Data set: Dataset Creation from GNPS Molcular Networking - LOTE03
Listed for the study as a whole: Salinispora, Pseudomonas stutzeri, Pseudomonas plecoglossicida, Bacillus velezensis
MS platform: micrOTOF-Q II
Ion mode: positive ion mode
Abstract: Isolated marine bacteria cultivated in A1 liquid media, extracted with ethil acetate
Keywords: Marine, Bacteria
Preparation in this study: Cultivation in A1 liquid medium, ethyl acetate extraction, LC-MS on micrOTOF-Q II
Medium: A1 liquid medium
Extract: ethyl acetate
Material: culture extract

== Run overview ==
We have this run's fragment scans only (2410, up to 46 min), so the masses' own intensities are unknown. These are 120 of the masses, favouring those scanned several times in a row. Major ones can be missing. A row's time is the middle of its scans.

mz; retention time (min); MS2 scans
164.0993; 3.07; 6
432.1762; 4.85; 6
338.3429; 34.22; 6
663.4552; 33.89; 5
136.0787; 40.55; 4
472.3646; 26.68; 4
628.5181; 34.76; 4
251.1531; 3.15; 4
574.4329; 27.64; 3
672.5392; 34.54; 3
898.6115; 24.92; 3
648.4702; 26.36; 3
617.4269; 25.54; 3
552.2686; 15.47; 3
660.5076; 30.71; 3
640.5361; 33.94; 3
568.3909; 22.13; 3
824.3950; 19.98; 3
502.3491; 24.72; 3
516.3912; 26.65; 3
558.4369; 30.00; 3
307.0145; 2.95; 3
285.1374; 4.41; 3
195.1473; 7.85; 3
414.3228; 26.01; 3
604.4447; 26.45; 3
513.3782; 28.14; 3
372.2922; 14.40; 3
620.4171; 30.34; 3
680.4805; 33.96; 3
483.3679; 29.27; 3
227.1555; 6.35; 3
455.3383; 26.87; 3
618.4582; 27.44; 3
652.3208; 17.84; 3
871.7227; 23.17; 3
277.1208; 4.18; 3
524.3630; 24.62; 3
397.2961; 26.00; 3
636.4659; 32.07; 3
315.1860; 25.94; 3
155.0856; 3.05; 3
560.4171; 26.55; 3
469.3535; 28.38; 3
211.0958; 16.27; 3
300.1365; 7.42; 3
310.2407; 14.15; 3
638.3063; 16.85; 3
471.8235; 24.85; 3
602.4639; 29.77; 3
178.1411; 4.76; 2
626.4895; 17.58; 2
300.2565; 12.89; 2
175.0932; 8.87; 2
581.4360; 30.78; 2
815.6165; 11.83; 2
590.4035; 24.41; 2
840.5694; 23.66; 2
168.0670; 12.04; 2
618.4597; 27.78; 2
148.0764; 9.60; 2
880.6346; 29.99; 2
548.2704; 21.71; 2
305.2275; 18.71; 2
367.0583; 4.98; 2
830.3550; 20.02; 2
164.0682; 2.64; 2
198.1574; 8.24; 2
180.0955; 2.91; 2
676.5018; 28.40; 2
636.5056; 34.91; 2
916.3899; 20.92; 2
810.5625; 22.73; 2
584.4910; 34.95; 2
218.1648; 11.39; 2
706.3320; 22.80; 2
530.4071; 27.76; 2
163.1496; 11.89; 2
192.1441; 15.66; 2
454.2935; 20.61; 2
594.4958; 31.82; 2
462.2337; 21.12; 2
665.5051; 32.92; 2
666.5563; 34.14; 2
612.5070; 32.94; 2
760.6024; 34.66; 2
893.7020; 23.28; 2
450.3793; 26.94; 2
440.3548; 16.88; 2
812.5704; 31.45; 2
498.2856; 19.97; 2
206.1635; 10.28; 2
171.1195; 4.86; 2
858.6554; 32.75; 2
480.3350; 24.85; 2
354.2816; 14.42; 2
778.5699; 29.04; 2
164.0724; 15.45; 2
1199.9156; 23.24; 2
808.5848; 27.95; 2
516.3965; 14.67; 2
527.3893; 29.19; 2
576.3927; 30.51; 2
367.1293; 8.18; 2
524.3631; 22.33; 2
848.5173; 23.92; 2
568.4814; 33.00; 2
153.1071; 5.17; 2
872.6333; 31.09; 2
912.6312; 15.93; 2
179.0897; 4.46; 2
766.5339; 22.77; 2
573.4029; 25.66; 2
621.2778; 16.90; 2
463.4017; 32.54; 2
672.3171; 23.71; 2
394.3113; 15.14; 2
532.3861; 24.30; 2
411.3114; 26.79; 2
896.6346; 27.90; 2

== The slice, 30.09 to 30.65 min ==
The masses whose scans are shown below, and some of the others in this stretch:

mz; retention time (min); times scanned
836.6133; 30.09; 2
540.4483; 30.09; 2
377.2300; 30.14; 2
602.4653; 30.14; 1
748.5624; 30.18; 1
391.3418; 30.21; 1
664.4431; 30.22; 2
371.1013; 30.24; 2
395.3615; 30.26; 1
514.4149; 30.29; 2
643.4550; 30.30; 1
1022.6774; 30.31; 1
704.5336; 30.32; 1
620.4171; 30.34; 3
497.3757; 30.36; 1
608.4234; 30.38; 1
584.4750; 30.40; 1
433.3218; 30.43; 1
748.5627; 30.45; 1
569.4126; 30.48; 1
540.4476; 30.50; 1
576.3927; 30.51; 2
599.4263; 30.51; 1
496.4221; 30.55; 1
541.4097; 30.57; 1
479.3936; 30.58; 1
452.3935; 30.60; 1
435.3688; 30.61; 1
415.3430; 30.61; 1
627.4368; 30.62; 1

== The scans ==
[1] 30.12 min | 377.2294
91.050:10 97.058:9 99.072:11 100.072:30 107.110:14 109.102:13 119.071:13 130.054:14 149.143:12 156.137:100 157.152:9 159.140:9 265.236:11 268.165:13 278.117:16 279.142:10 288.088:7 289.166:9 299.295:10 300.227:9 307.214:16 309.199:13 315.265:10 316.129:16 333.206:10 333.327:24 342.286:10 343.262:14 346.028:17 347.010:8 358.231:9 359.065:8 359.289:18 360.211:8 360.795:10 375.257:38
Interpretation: Low-mass fragments fit 159.140 C9H19O2+, 109.102 C8H13+.

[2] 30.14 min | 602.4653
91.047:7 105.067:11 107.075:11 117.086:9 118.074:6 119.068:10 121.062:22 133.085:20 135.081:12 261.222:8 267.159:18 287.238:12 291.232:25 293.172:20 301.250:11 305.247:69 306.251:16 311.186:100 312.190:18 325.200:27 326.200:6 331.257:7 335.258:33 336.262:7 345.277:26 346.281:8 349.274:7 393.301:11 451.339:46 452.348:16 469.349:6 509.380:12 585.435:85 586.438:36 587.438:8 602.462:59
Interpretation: Neutral losses: NH3 to 585.435. Assigned product ions: 585.435 C33H61O8+, 311.186 C17H27O5+. Best ion formula, uncertain: C33H64NO8+.

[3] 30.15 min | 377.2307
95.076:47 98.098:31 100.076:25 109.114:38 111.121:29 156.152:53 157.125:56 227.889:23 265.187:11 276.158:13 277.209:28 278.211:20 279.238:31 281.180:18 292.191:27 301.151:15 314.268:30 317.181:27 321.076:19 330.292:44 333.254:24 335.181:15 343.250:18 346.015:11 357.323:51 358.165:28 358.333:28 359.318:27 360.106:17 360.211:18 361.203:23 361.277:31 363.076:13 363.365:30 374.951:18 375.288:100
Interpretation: Neutral losses: C3H6 to 335.181. Low-mass fragments fit 98.098 C6H12N+.

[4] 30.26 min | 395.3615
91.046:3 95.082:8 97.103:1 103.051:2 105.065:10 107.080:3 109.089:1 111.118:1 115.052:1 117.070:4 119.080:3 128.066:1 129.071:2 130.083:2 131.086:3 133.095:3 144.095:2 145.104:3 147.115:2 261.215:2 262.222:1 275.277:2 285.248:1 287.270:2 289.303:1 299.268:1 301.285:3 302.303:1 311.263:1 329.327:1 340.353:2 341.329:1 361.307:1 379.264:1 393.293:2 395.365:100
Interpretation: Neutral losses: 3 H2O to 341.329. Low-mass fragments fit 119.080 C4H11N2O2+, 111.118 C8H15+, 107.080 C3H11N2O2+, 97.103 C7H13+.

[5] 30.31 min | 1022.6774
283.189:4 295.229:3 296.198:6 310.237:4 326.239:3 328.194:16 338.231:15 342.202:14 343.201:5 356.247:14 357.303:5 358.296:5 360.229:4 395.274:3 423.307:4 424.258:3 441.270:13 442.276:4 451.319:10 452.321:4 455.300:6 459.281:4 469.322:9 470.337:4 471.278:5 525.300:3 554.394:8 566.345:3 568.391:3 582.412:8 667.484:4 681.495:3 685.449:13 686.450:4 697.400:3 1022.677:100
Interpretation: Peaks explained: 326.239 C12H32N5O5+, 295.229 C18H31O3+. Likely formula C52H91N7O13 ([M+H]+, ion C52H92N7O13+).
Chance of each structure for C52H91N7O13 [M+H]+: CCC(C)C1NC(=O)C(CC(C)C)NC(=O)C(CC(=O)O)NC(=O)C(C(C)C)NC(=O)C(CC(C)C)NC(=O)C(CC(C)C)NC(=O)C(CCC(=O)O)NC(=O)CC(CCCCCCCCC(C)C)OC1=O, p=9% | Surfactin B, CC(C)CCCCCCCCC1CC(=O)NC(CCC(=O)O)C(=O)NC(CC(C)C)C(=O)NC(CC(C)C)C(=O)NC(C(C)C)C(=O)NC(CC(=O)O)C(=O)NC(CC(C)C)C(=O)NC(CC(C)C)C(=O)O1, p=7% | Surfactin, CCCCCCCCCCCC1CC(=O)NC(CCC(=O)O)C(=O)NC(CC(C)C)C(=O)NC(CC(C)C)C(=O)NC(C(C)C)C(=O)NC(CC(=O)O)C(=O)NC(CC(C)C)C(=O)NC(CC(C)C)C(=O)O1, p=3% | something else, p=81%

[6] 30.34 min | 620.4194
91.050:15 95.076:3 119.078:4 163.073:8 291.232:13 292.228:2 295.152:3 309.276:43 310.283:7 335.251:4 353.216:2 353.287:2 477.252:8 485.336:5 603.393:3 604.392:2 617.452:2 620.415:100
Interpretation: Not annotated.

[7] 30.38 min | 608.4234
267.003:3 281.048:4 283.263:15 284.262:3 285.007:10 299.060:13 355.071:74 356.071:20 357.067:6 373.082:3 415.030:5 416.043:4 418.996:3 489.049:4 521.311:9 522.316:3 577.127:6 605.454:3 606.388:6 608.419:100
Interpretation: Likely siloxane background ion.

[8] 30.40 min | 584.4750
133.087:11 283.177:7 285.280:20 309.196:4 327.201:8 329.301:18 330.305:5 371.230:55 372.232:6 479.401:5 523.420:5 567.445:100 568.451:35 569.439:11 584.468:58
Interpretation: Neutral losses: NH3 to 567.445. Fragment formulas: 567.445 C30H63O9+, 371.230 C16H35O9+, 285.280 C18H37O2+. [M+NH4]+ of C30H62O9; a weak lead is CCCCCCCCCCCCCCOCCOCCOCCOCCOCCOCCOCCOCCO or something close to it.

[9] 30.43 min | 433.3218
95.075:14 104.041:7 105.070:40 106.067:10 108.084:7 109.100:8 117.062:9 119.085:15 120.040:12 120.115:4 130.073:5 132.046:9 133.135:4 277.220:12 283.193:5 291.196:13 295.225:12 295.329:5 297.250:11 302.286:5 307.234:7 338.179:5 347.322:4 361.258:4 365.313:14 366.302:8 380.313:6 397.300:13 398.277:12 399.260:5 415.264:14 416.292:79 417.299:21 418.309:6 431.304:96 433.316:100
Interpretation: Neutral losses: NH3 to 416.292, 2 H2O to 397.300. Candidate ion formulas, none certain: C24H41N4O3+, score 0.34.

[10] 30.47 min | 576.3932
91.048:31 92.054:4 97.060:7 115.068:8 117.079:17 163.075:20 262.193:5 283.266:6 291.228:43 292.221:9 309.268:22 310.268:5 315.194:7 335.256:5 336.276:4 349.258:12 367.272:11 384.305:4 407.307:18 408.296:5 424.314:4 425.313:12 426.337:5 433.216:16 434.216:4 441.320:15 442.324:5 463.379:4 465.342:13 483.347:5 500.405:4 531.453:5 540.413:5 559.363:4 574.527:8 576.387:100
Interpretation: Best ion formula, uncertain: C33H54NO7+. A better scan would help confirm this.

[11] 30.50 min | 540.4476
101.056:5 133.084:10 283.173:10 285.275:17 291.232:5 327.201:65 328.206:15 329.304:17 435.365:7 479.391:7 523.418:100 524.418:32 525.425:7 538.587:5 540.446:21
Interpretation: Neutral losses: NH3 to 523.418. Fragments: 524.418 C27H58NO8+, 523.418 C28H59O8+, 479.391 C26H55O7+, 435.365 C24H51O6+, 327.201 C14H31O8+, 283.173 C12H27O7+. Best ion formula, uncertain: C28H62NO8+.

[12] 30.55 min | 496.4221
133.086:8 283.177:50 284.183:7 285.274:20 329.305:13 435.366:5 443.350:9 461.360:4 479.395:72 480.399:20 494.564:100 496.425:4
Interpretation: Neutral losses: NH3 to 479.395. Likely formula C26H54O7 ([M+NH4]+, ion C26H58NO7+).

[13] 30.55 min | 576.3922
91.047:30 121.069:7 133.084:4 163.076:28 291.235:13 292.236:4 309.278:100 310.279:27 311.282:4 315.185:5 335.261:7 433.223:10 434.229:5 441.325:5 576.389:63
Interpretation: Best ion formula, uncertain: C33H54NO7+. A better scan would help confirm this.

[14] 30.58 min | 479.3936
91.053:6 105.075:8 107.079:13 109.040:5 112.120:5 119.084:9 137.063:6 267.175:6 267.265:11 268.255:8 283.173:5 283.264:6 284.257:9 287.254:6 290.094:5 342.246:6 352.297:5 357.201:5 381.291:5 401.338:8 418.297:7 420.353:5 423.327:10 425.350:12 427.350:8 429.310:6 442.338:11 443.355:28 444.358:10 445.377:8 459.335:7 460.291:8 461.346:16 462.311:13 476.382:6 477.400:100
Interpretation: Elutes with scan 12, and the two masses fit one molecule, C26H54O7, as [M+NH4]+ there and [M+H]+ here. So this ion is probably C26H55O7+.

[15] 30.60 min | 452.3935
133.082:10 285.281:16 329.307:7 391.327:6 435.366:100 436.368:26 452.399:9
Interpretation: Neutral losses: NH3 to 435.366. Likely formula C24H50O6 ([M+NH4]+, ion C24H54NO6+). A better scan would help confirm this.
Chance of each structure for C24H50O6 [M+NH4]+: CCCCCCCCCCCCCCOCCOCCOCCOCCOCCO, p=35% | something else, p=65%

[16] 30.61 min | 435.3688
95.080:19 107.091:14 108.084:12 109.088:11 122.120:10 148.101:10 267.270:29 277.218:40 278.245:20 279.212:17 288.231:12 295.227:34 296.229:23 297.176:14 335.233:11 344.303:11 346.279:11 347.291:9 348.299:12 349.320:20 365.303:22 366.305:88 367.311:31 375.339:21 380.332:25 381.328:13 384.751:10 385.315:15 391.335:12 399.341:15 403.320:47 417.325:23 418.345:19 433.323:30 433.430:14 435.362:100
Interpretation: Elutes with scan 15, and together they fit one molecule, C24H50O6, as [M+NH4]+ there and [M+H]+ here. Without that clue: Neutral losses: C3H9NO2 to 344.303. Candidate ion formulas, none certain: C25H47N4O2+, score 0.46.

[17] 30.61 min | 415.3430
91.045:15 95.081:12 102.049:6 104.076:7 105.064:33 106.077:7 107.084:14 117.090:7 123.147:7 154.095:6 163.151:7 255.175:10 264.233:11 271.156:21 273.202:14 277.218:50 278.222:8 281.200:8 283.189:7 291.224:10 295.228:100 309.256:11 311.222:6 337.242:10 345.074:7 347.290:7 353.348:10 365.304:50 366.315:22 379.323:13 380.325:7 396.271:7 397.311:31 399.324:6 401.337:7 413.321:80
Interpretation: Neutral losses: 2 H2O to 379.323. Low-mass fragments fit 105.064 C3H9N2O2+.

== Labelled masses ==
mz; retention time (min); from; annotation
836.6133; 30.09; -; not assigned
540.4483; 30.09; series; probably an ethoxylated polymer, in a series 44.026 Da apart in neutral mass
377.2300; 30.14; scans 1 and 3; not assigned
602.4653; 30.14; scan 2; tentatively C33H64NO8+
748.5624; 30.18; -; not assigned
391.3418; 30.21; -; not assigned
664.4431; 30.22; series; probably an ethoxylated polymer, in a series 44.026 Da apart in neutral mass
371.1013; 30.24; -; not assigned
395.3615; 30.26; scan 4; not assigned
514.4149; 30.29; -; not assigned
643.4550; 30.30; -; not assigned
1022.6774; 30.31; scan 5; probably C52H91N7O13 [M+H]+
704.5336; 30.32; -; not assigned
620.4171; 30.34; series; probably an ethoxylated polymer, in a series 44.026 Da apart in neutral mass
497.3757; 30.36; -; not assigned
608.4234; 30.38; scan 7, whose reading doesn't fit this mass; not assigned
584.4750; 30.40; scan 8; tentatively CCCCCCCCCCCCCCOCCOCCOCCOCCOCCOCCOCCOCCO or an isomer, C30H62O9 [M+NH4]+, usually a lab contaminant
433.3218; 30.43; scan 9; not assigned
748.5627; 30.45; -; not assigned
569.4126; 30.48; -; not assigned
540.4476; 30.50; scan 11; tentatively C28H62NO8+
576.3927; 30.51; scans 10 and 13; tentatively C33H54NO7+, in a PEG-type series, so probably a contaminant
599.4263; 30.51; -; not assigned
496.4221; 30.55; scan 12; probably C26H54O7 [M+NH4]+
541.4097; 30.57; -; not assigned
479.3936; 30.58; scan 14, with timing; probably [M+H]+ of the molecule that gives 496.4221 (C26H54O7)
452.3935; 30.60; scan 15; probably C24H50O6 [M+NH4]+
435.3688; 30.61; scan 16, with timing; probably [M+H]+ of the molecule that gives 452.3935 (C24H50O6)
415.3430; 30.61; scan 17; not assigned
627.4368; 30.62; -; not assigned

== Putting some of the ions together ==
- At 30.55 min, 2 masses probably come from one molecule, C26H54O7: 496.4221 [M+NH4]+ and 479.3936 [M+H]+.
- At 30.60 min, 2 masses probably come from one molecule, C24H50O6: 452.3935 [M+NH4]+ and 435.3688 [M+H]+.